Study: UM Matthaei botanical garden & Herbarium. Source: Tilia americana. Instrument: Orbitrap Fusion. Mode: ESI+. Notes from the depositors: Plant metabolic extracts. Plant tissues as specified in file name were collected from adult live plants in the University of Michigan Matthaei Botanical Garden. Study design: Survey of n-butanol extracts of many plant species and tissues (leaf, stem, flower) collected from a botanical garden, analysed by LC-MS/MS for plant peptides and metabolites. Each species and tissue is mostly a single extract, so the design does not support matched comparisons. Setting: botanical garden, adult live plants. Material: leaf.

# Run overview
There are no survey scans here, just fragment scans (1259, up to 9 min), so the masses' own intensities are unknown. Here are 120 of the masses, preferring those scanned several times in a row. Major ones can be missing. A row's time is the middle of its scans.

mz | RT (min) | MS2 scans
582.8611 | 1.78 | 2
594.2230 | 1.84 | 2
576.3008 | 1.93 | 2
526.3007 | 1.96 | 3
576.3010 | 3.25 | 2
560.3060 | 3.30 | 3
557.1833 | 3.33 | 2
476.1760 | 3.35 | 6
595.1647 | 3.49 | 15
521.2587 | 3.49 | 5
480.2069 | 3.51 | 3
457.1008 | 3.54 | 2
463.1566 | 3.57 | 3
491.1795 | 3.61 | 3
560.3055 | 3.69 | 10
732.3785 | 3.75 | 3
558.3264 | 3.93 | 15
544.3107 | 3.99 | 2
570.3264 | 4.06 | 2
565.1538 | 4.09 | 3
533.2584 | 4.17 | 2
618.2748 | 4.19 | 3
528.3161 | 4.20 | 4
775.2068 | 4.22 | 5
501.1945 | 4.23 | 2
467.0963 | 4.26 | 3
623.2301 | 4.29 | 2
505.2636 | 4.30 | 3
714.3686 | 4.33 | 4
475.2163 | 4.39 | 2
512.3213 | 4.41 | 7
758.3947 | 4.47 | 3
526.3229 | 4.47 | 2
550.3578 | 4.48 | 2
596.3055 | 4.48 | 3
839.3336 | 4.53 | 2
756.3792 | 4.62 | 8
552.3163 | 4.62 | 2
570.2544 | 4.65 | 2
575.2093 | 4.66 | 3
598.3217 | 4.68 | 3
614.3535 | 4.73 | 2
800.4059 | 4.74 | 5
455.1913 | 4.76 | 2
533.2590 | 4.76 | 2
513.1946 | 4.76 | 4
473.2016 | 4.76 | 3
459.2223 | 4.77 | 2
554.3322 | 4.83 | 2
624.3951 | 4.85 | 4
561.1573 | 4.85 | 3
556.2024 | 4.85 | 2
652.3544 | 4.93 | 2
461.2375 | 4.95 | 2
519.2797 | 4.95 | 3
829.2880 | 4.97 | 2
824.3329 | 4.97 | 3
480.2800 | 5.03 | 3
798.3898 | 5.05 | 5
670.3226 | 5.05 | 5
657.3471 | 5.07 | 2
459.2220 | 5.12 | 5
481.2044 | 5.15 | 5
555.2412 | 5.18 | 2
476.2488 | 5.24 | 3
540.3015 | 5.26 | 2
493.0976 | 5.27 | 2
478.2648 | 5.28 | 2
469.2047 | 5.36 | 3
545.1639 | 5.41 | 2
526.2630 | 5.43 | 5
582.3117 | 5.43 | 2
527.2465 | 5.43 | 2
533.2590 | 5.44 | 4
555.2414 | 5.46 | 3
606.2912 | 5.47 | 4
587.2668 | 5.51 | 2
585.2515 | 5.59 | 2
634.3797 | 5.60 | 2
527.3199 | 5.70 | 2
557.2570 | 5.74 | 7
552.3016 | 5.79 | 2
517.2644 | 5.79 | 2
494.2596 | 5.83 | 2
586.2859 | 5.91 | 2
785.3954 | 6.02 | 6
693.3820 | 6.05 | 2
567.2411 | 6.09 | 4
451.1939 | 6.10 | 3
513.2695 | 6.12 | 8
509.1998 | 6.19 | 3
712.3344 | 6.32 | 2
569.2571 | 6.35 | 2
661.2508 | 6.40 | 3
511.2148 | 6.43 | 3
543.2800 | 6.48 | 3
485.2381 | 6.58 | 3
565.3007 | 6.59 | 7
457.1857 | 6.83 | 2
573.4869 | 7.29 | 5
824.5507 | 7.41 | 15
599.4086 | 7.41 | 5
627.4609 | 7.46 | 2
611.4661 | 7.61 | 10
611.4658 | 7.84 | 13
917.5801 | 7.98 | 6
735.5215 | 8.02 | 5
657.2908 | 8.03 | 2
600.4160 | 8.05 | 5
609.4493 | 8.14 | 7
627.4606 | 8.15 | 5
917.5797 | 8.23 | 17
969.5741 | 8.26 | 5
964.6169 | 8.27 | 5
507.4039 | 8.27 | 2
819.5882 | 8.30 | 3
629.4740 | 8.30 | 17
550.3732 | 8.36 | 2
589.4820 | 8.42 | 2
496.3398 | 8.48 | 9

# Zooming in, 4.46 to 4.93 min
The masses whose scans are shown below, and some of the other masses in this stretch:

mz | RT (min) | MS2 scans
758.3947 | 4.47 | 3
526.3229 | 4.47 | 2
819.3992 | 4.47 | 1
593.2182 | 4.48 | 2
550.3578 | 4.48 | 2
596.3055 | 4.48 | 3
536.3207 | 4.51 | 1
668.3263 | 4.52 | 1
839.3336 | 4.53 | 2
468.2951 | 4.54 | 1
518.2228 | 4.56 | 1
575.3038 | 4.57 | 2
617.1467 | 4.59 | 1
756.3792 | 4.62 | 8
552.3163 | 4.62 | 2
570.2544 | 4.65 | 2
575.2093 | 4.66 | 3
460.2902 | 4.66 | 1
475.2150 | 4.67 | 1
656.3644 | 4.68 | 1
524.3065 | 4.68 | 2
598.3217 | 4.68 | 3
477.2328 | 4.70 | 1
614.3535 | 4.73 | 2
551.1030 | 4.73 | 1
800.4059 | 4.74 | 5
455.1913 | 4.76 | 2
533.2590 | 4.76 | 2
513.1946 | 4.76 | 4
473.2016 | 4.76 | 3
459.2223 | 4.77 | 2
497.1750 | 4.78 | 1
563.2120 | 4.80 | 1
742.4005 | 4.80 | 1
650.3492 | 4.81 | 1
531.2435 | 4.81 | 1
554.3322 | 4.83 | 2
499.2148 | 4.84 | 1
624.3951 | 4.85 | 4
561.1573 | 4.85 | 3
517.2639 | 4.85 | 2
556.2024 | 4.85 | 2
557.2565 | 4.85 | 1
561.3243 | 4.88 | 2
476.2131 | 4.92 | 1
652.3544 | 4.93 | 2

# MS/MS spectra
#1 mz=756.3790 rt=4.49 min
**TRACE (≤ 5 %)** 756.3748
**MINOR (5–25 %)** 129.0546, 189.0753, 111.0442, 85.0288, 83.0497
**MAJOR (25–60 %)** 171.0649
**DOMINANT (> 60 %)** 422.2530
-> Tentative composition C37H58NO15+. (p = 0.60).
Assigned peaks: 756.3748 C37H58NO15+ (precursor) | 422.2530 C23H36NO6+ | 189.0753 C8H13O5+ | 171.0649 C8H11O4+ | 129.0546 C6H9O3+ | 111.0442 C6H7O2+ | 85.0288 C4H5O2+ | 83.0497 C5H7O+

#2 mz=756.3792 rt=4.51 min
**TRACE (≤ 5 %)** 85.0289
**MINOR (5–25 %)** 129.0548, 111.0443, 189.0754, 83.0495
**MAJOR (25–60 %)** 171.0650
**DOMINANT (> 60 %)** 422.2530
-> Tentative composition C37H58NO15+. (p = 0.60).
Assigned peaks: 422.2530 C23H36NO6+ | 189.0754 C8H13O5+ | 171.0650 C8H11O4+ | 129.0548 C6H9O3+ | 111.0443 C6H7O2+ | 85.0289 C4H5O2+ | 83.0495 C5H7O+

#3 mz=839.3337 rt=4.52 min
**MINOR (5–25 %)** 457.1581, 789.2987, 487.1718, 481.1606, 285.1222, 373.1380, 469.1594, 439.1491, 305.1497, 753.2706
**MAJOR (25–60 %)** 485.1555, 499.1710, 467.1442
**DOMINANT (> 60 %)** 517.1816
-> Ion C41H51N4O15+, likely [M+H]+ of C41H50N4O15; structure open. (p = 0.93). Likely class: Tetrapyrroles and derivatives.
Assigned peaks: 789.2987 C40H45N4O13+ | 517.1816 C25H29N2O10+ | 499.1710 C25H27N2O9+ | 487.1718 C24H27N2O9+ | 485.1555 C24H25N2O9+ | 469.1594 C24H25N2O8+ | 467.1442 C24H23N2O8+ | 373.1380 C19H21N2O6+ | 305.1497 C16H21N2O4+ | 285.1222 C16H17N2O3+

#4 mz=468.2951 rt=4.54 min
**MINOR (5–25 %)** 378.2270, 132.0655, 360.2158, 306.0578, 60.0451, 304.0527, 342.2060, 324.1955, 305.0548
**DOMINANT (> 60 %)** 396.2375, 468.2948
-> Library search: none. Formula: undetermined. Low-mass fragments fit 132.0655 C5H10NO3+, 60.0451 C2H6NO+.

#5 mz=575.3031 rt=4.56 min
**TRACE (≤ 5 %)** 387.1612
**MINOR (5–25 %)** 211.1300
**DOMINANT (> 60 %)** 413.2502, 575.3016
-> Ion C26H48NaO12+, likely [M+Na]+ of C26H48O12; structure open. (p = 0.98). Likely class: Fatty Acyls.
Assigned peaks: 575.3016 C26H48NaO12+ (precursor) | 413.2502 C20H38NaO7+ (C6H10O5 lost) | 387.1612 C16H28NaO9+ (C10H20O3 lost) | 211.1300 C10H20NaO3+

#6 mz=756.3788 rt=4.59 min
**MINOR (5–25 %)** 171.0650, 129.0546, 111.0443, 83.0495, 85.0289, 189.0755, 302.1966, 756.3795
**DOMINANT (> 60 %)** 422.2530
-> Tentative composition C37H58NO15+. (p = 0.60).
Assigned peaks: 756.3795 C37H58NO15+ (precursor) | 422.2530 C23H36NO6+ | 302.1966 C15H28NO5+ | 189.0755 C8H13O5+ | 171.0650 C8H11O4+ | 129.0546 C6H9O3+ | 111.0443 C6H7O2+ | 85.0289 C4H5O2+ | 83.0495 C5H7O+

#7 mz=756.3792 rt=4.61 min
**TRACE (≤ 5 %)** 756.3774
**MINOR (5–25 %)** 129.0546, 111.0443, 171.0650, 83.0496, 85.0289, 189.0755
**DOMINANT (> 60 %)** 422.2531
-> Tentative composition C37H58NO15+. (p = 0.60).
Assigned peaks: 756.3774 C37H58NO15+ (precursor) | 422.2531 C23H36NO6+ | 189.0755 C8H13O5+ | 171.0650 C8H11O4+ | 129.0546 C6H9O3+ | 111.0443 C6H7O2+ | 85.0289 C4H5O2+ | 83.0496 C5H7O+

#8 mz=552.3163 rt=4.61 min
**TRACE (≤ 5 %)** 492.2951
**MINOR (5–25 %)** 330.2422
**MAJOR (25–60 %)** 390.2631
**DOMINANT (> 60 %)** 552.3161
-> Tentative composition C29H46NO9+. (p = 0.51).
Assigned peaks: 552.3161 C29H46NO9+ (precursor) | 492.2951 C27H42NO7+ (C2H4O2 lost) | 390.2631 C23H36NO4+ (C6H10O5 lost) | 330.2422 C21H32NO2+

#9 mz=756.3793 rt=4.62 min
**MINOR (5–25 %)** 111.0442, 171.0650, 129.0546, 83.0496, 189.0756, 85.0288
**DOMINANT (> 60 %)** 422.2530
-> Tentative composition C37H58NO15+. (p = 0.60).
Assigned peaks: 422.2530 C23H36NO6+ | 189.0756 C8H13O5+ | 171.0650 C8H11O4+ | 129.0546 C6H9O3+ | 111.0442 C6H7O2+ | 85.0288 C4H5O2+ | 83.0496 C5H7O+

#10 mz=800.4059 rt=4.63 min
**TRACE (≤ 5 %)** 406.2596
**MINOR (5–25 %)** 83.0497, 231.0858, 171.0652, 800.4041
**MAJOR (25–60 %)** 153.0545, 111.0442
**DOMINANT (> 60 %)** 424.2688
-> Ion C39H62NO16+, likely [M+H]+ of C39H61NO16; structure open. (p = 0.83).
Assigned peaks: 800.4041 C39H62NO16+ (precursor) | 424.2688 C23H38NO6+ | 406.2596 C23H36NO5+ | 231.0858 C10H15O6+ | 171.0652 C8H11O4+ | 153.0545 C8H9O3+ | 111.0442 C6H7O2+ | 83.0497 C5H7O+

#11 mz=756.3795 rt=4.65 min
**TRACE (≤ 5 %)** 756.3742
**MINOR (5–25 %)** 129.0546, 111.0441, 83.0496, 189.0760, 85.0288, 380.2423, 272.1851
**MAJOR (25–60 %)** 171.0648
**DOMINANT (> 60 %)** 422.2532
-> Tentative composition C37H58NO15+. (p = 0.60).
Assigned peaks: 756.3742 C37H58NO15+ (precursor) | 422.2532 C23H36NO6+ | 380.2423 C21H34NO5+ | 272.1851 C14H26NO4+ | 189.0760 C8H13O5+ | 171.0648 C8H11O4+ | 129.0546 C6H9O3+ | 111.0441 C6H7O2+ | 85.0288 C4H5O2+ | 83.0496 C5H7O+

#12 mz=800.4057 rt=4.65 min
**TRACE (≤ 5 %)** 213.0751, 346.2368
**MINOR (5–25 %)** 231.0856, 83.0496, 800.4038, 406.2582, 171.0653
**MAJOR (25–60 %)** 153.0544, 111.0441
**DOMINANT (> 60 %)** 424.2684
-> Ion C39H62NO16+, likely [M+H]+ of C39H61NO16; structure open. (p = 0.83).
Assigned peaks: 800.4038 C39H62NO16+ (precursor) | 424.2684 C23H38NO6+ | 406.2582 C23H36NO5+ | 346.2368 C21H32NO3+ | 231.0856 C10H15O6+ | 213.0751 C10H13O5+ | 171.0653 C8H11O4+ | 153.0544 C8H9O3+ | 111.0441 C6H7O2+ | 83.0496 C5H7O+

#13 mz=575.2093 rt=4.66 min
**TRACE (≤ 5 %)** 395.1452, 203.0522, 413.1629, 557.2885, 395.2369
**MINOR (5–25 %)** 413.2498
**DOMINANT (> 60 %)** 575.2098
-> Composition C27H36NaO12+; not identified further.

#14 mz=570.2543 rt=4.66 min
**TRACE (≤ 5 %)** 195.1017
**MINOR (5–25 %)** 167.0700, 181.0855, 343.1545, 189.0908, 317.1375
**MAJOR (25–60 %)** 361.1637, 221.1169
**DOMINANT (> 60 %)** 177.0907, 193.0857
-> [M+NH4]+ of C27H36O12; a weak lead is COc1cc(C2Oc3c(OC)cc(CCCO)cc3C2COC2OC(CO)C(O)C(O)C2O)cc(OC)c1O or something close to it. (p = 0.52). Likely class: 2-arylbenzofuran flavonoids.
Structure candidates for C27H36O12 [M+NH4]+, most likely first: COc1cc(C2Oc3c(OC)cc(CCCO)cc3C2COC2OC(CO)C(O)C(O)C2O)cc(OC)c1O 25% | none of these 75%
Assigned peaks: 361.1637 C20H25O6+ | 343.1545 C20H23O5+ | 317.1375 C18H21O5+ | 221.1169 C13H17O3+ | 195.1017 C11H15O3+ | 193.0857 C11H13O3+ | 189.0908 C12H13O2+ | 181.0855 C10H13O3+ | 177.0907 C11H13O2+ | 167.0700 C9H11O3+

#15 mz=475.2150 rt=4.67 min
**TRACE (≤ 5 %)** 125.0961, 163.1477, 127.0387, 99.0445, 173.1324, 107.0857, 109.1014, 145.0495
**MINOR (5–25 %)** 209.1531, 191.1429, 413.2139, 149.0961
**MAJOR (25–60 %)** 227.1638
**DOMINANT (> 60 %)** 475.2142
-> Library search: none. Tentative formulas, best first: C20H36NaO11+ 0.39; C26H35O6S+ 0.34. Low-mass fragments fit 173.1324 C13H17+, 163.1477 C12H19+, 149.0961 C10H13O+, 125.0961 C8H13O+, 109.1014 C8H13+, 107.0857 C8H11+, 99.0445 C5H7O2+.

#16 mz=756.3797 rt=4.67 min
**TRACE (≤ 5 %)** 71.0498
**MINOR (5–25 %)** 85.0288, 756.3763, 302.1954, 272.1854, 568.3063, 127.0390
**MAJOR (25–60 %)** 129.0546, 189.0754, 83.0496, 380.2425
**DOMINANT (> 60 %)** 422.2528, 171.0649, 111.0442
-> Tentative composition C37H58NO15+. (p = 0.60).
Assigned peaks: 756.3763 C37H58NO15+ (precursor) | 422.2528 C23H36NO6+ | 380.2425 C21H34NO5+ | 302.1954 C15H28NO5+ | 272.1854 C14H26NO4+ | 189.0754 C8H13O5+ | 171.0649 C8H11O4+ | 129.0546 C6H9O3+ | 127.0390 C6H7O3+ | 111.0442 C6H7O2+ | 85.0288 C4H5O2+ | 83.0496 C5H7O+ | 71.0498 C4H7O+

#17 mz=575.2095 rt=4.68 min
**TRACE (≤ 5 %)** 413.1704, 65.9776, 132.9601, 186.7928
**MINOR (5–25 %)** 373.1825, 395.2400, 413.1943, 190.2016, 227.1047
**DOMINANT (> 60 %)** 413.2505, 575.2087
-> Appears at about the same time as scan 14, and together they fit one molecule, C27H36O12, as [M+NH4]+ there and [M+Na]+ here. The ion is then C27H36NaO12+.

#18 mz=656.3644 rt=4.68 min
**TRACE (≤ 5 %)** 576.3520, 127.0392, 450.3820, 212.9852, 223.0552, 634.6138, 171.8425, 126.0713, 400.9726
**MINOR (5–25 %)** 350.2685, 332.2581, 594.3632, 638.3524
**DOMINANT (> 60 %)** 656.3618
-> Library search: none. Formula: undetermined. Losses from the precursor: H2O to 638.3524, C12H20O10 to 332.2581. Low-mass fragments fit 127.0392 C6H7O3+.

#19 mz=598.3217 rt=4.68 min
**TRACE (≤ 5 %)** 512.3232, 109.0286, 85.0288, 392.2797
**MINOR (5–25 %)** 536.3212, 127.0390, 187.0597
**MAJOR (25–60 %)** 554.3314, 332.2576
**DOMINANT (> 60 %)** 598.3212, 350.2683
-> Tentative composition C30H48NO11+. This scan alone may not settle the call. (p = 0.88).
Assigned peaks: 598.3212 C30H48NO11+ (precursor) | 554.3314 C29H48NO9+ (CO2 lost) | 536.3212 C29H46NO8+ (CH2O3 lost) | 512.3232 C27H46NO8+ (C3H2O3 lost) | 392.2797 C23H38NO4+ | 350.2683 C21H36NO3+ | 332.2576 C21H34NO2+ | 187.0597 C8H11O5+ | 127.0390 C6H7O3+ | 109.0286 C6H5O2+ | 85.0288 C4H5O2+

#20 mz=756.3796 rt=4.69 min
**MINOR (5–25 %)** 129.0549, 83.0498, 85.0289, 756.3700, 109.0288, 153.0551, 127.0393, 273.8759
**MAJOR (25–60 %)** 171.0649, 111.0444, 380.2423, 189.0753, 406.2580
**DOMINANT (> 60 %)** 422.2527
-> Tentative composition C37H58NO15+. (p = 0.60).
Assigned peaks: 422.2527 C23H36NO6+ | 406.2580 C23H36NO5+ | 380.2423 C21H34NO5+ | 189.0753 C8H13O5+ | 171.0649 C8H11O4+ | 153.0551 C8H9O3+ | 129.0549 C6H9O3+ | 127.0393 C6H7O3+ | 111.0444 C6H7O2+ | 109.0288 C6H5O2+ | 85.0289 C4H5O2+ | 83.0498 C5H7O+

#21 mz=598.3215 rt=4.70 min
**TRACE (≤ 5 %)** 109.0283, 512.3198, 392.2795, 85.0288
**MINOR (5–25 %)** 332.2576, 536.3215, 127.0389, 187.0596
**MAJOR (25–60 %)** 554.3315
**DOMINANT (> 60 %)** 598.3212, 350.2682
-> Tentative composition C30H48NO11+. This scan alone may not settle the call. (p = 0.81).
Assigned peaks: 598.3212 C30H48NO11+ (precursor) | 554.3315 C29H48NO9+ (CO2 lost) | 536.3215 C29H46NO8+ (CH2O3 lost) | 392.2795 C23H38NO4+ | 350.2682 C21H36NO3+ | 332.2576 C21H34NO2+ | 187.0596 C8H11O5+ | 127.0389 C6H7O3+ | 109.0283 C6H5O2+ | 85.0288 C4H5O2+

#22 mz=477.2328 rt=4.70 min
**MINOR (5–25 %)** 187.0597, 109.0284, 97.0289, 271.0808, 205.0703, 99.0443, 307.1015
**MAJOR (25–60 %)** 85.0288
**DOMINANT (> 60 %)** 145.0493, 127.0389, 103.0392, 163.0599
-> Ion C22H37O11+, likely [M+H]+ of C22H36O11; structure open. (p = 0.82).
Assigned peaks: 307.1015 C12H19O9+ (C10H18O2 lost) | 271.0808 C12H15O7+ | 205.0703 C8H13O6+ | 187.0597 C8H11O5+ | 163.0599 C6H11O5+ | 145.0493 C6H9O4+ | 127.0389 C6H7O3+ | 109.0284 C6H5O2+ | 103.0392 C4H7O3+ | 99.0443 C5H7O2+ | 97.0289 C5H5O2+ | 85.0288 C4H5O2+

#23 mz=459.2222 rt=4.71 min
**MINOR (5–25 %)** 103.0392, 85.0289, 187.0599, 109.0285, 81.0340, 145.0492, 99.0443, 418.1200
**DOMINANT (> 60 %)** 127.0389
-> Comes out with scan 22, and the two masses fit one molecule, C22H36O11, as [M+H]+ there and [M+H-H2O]+ here. So this ion is probably C22H35O10+.
Assigned peaks: 187.0599 C8H11O5+ | 145.0492 C6H9O4+ | 127.0389 C6H7O3+ | 109.0285 C6H5O2+ | 103.0392 C4H7O3+ | 99.0443 C5H7O2+ | 85.0289 C4H5O2+ | 81.0340 C5H5O+

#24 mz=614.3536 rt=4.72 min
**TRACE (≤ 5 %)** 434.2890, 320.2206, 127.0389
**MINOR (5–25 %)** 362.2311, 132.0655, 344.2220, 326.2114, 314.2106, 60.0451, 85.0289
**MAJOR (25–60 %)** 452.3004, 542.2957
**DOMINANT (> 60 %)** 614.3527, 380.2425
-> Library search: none. Tentative formulas, best first: C31H52NO11+ 0.67. If C31H52NO11+: assigned ions: 542.2957 C27H44NO10+, 452.3004 C25H42NO6+, 434.2890 C25H40NO5+, 380.2425 C21H34NO5+, 362.2311 C21H32NO4+, 344.2220 C21H30NO3+, 326.2114 C21H28NO2+, 320.2206 C19H30NO3+, 314.2106 C20H28NO2+, 127.0389 C6H7O3+, 85.0289 C4H5O2+. Losses from the precursor: C6H10O5 to 452.3004.

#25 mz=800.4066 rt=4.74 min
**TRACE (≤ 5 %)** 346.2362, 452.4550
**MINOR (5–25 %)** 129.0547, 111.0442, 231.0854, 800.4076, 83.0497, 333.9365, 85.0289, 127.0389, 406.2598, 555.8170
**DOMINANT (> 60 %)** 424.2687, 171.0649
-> Ion C39H62NO16+, likely [M+H]+ of C39H61NO16; structure open. (p = 0.81).
Assigned peaks: 800.4076 C39H62NO16+ (precursor) | 424.2687 C23H38NO6+ | 406.2598 C23H36NO5+ | 346.2362 C21H32NO3+ | 231.0854 C10H15O6+ | 171.0649 C8H11O4+ | 129.0547 C6H9O3+ | 127.0389 C6H7O3+ | 111.0442 C6H7O2+ | 85.0289 C4H5O2+ | 83.0497 C5H7O+

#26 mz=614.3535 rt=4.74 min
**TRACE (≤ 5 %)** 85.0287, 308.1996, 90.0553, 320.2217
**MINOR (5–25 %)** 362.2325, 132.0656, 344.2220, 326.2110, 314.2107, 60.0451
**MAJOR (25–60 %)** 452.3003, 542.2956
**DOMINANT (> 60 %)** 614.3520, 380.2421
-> Tentative composition C31H52NO11+. Another ion of the same compound would help confirm this. (p = 0.59).
Assigned peaks: 614.3520 C31H52NO11+ (precursor) | 542.2956 C27H44NO10+ (C4H8O lost) | 452.3003 C25H42NO6+ (C6H10O5 lost) | 380.2421 C21H34NO5+ | 362.2325 C21H32NO4+ | 344.2220 C21H30NO3+ | 326.2110 C21H28NO2+ | 320.2217 C19H30NO3+ | 314.2107 C20H28NO2+ | 308.1996 C21H26NO+ | 85.0287 C4H5O2+

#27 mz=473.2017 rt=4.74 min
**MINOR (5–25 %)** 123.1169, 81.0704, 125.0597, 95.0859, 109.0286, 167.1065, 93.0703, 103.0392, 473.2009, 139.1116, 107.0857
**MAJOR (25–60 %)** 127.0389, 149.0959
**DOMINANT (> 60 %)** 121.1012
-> Composition C22H33O11+; not identified further. (p = 0.97).
Assigned peaks: 473.2009 C22H33O11+ (precursor) | 167.1065 C10H15O2+ | 149.0959 C10H13O+ | 139.1116 C9H15O+ | 127.0389 C6H7O3+ | 125.0597 C7H9O2+ | 123.1169 C9H15+ | 121.1012 C9H13+ | 109.0286 C6H5O2+ | 107.0857 C8H11+ | 103.0392 C4H7O3+ | 95.0859 C7H11+ | 93.0703 C7H9+ | 81.0704 C6H9+

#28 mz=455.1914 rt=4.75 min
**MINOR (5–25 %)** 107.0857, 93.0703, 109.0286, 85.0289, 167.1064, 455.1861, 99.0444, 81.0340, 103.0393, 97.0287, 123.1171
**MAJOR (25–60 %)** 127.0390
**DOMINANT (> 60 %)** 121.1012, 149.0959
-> Ion C22H31O10+, likely [M+H]+ of C22H30O10; structure open. (p = 0.84). Likely class: Saccharolipids.
Structure candidates for C22H30O10 [M+H]+, most likely first: Cc1occc(=O)c1OC1OC(COC(=O)C2=CCC(C(C)(C)O)CC2)C(O)C(O)C1O (in silico) 16% | none of these 84%
Assigned peaks: 455.1861 C22H31O10+ (precursor) | 167.1064 C10H15O2+ | 149.0959 C10H13O+ | 127.0390 C6H7O3+ | 123.1171 C9H15+ | 121.1012 C9H13+ | 109.0286 C6H5O2+ | 107.0857 C8H11+ | 103.0393 C4H7O3+ | 99.0444 C5H7O2+ | 97.0287 C5H5O2+ | 93.0703 C7H9+ | 85.0289 C4H5O2+ | 81.0340 C5H5O+

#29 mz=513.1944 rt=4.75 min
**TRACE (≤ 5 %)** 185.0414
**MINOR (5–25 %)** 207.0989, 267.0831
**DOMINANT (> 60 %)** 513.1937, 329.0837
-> Ion C22H34NaO12+, likely [M+Na]+ of C22H34O12; structure open. (p = 0.99). Likely class: Saccharolipids.
Structure candidates for C22H34O12 [M+Na]+, most likely first: C=CC(C)(CCC=C(C)C(=O)O)OC1OC(COC(=O)CC(C)(O)CC(=O)O)C(O)C(O)C1O (in silico) 6% | CC(O)(CC(=O)O)CC(=O)OCC1OC(OC(=O)C2=CCC(C(C)(C)O)CC2)C(O)C(O)C1O (in silico) 4% | none of these 90%
Assigned peaks: 513.1937 C22H34NaO12+ (precursor) | 329.0837 C12H18NaO9+ (C10H16O3 lost) | 267.0831 C11H16NaO6+ | 207.0989 C10H16NaO3+ | 185.0414 C6H10NaO5+

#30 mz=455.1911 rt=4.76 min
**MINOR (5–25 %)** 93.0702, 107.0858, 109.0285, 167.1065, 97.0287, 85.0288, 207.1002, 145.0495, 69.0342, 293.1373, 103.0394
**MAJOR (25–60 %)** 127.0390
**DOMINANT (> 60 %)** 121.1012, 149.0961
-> Ion C22H31O10+, likely [M+H]+ of C22H30O10; structure open. (p = 0.83). Likely class: Saccharolipids.
Structure candidates for C22H30O10 [M+H]+, most likely first: Cc1occc(=O)c1OC1OC(COC(=O)C2=CCC(C(C)(C)O)CC2)C(O)C(O)C1O (in silico) 16% | none of these 84%
Assigned peaks: 293.1373 C16H21O5+ (C6H10O5 lost) | 167.1065 C10H15O2+ | 149.0961 C10H13O+ | 145.0495 C6H9O4+ | 127.0390 C6H7O3+ | 121.1012 C9H13+ | 109.0285 C6H5O2+ | 107.0858 C8H11+ | 103.0394 C4H7O3+ | 97.0287 C5H5O2+ | 93.0702 C7H9+ | 85.0288 C4H5O2+ | 69.0342 C4H5O+

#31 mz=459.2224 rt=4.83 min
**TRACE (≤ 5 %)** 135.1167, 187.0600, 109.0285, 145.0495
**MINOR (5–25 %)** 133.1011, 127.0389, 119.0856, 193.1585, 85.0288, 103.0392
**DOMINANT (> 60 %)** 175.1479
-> Comes out with scan 22, and together they fit one molecule, C22H36O11, as [M+H]+ there and [M+H-H2O]+ here. So this ion is probably C22H35O10+.
Assigned peaks: 193.1585 C13H21O+ | 187.0600 C8H11O5+ | 175.1479 C13H19+ | 145.0495 C6H9O4+ | 135.1167 C10H15+ | 133.1011 C10H13+ | 127.0389 C6H7O3+ | 119.0856 C9H11+ | 109.0285 C6H5O2+ | 103.0392 C4H7O3+ | 85.0288 C4H5O2+

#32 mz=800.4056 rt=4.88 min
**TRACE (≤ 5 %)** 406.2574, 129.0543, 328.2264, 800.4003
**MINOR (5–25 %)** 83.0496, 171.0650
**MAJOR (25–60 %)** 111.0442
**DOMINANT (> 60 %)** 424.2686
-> Ion C39H62NO16+, likely [M+H]+ of C39H61NO16; structure open. (p = 0.84).
Assigned peaks: 800.4003 C39H62NO16+ (precursor) | 424.2686 C23H38NO6+ | 406.2574 C23H36NO5+ | 328.2264 C21H30NO2+ | 171.0650 C8H11O4+ | 129.0543 C6H9O3+ | 111.0442 C6H7O2+ | 83.0496 C5H7O+

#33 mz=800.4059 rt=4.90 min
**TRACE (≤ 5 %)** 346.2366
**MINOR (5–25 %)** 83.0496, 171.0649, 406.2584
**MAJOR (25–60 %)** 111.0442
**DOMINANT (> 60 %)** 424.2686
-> Ion C39H62NO16+, likely [M+H]+ of C39H61NO16; structure open. (p = 0.84).
Assigned peaks: 424.2686 C23H38NO6+ | 406.2584 C23H36NO5+ | 346.2366 C21H32NO3+ | 171.0649 C8H11O4+ | 111.0442 C6H7O2+ | 83.0496 C5H7O+

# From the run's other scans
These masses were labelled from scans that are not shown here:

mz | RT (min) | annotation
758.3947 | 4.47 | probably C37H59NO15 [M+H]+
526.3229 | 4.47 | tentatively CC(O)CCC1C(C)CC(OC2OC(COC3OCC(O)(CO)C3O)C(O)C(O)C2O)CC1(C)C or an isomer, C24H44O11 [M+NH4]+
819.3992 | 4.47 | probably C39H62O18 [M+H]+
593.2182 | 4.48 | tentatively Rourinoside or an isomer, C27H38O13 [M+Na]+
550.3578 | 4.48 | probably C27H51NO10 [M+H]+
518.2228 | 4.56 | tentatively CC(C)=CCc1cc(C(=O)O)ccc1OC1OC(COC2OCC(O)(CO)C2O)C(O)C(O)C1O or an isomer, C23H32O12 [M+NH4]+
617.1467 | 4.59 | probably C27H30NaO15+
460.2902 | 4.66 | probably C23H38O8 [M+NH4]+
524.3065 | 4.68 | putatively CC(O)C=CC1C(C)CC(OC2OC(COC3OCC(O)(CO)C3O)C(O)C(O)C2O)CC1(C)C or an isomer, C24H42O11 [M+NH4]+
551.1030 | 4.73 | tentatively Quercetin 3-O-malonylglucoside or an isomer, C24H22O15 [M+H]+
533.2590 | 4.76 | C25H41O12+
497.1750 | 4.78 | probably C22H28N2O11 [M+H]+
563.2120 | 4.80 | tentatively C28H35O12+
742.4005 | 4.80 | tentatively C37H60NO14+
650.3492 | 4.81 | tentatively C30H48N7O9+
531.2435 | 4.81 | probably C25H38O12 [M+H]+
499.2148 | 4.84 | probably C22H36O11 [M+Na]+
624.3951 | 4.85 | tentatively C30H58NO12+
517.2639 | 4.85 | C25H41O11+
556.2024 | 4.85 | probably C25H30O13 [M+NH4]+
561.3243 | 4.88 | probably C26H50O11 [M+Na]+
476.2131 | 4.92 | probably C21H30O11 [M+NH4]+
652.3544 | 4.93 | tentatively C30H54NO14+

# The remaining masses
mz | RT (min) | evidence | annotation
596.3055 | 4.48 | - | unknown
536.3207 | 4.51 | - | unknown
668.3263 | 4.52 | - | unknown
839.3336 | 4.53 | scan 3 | probably C41H50N4O15 [M+H]+
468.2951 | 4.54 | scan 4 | unknown
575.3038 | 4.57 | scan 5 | probably C26H48O12 [M+Na]+
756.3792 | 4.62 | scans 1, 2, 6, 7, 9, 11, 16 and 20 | tentatively C37H58NO15+
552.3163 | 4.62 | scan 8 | tentatively C29H46NO9+
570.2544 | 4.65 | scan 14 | tentatively COc1cc(C2Oc3c(OC)cc(CCCO)cc3C2COC2OC(CO)C(O)C(O)C2O)cc(OC)c1O or an isomer, C27H36O12 [M+NH4]+
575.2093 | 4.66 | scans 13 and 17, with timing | probably [M+Na]+ of the molecule that gives 570.2544 (C27H36O12)
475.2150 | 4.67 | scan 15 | unknown
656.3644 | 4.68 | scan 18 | unknown
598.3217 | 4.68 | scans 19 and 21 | tentatively C30H48NO11+
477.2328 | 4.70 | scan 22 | probably C22H36O11 [M+H]+
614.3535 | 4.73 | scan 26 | tentatively C31H52NO11+
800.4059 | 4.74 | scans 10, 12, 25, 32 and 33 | probably C39H61NO16 [M+H]+
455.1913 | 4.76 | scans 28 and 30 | probably C22H30O10 [M+H]+
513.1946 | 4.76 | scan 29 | probably C22H34O12 [M+Na]+
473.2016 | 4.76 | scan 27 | C22H33O11+
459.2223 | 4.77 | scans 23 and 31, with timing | probably [M+H-H2O]+ of the molecule that gives 477.2328 (C22H36O11)
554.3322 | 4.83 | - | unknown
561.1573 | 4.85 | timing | probably [M+Na]+ of the molecule that gives 556.2024 (C25H30O13)
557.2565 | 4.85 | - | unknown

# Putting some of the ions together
- At 4.65 min, 2 masses probably come from one molecule, tentatively COc1cc(C2Oc3c(OC)cc(CCCO)cc3C2COC2OC(CO)C(O)C(O)C2O)cc(OC)c1O or an isomer (C27H36O12): 570.2544 [M+NH4]+ and 575.2093 [M+Na]+.
- At 4.70 min, 2 masses probably come from one molecule, C22H36O11: 477.2328 [M+H]+ and 459.2223 [M+H-H2O]+.
- At 4.85 min, 2 masses probably come from one molecule, C25H30O13: 556.2024 [M+NH4]+ and 561.1573 [M+Na]+.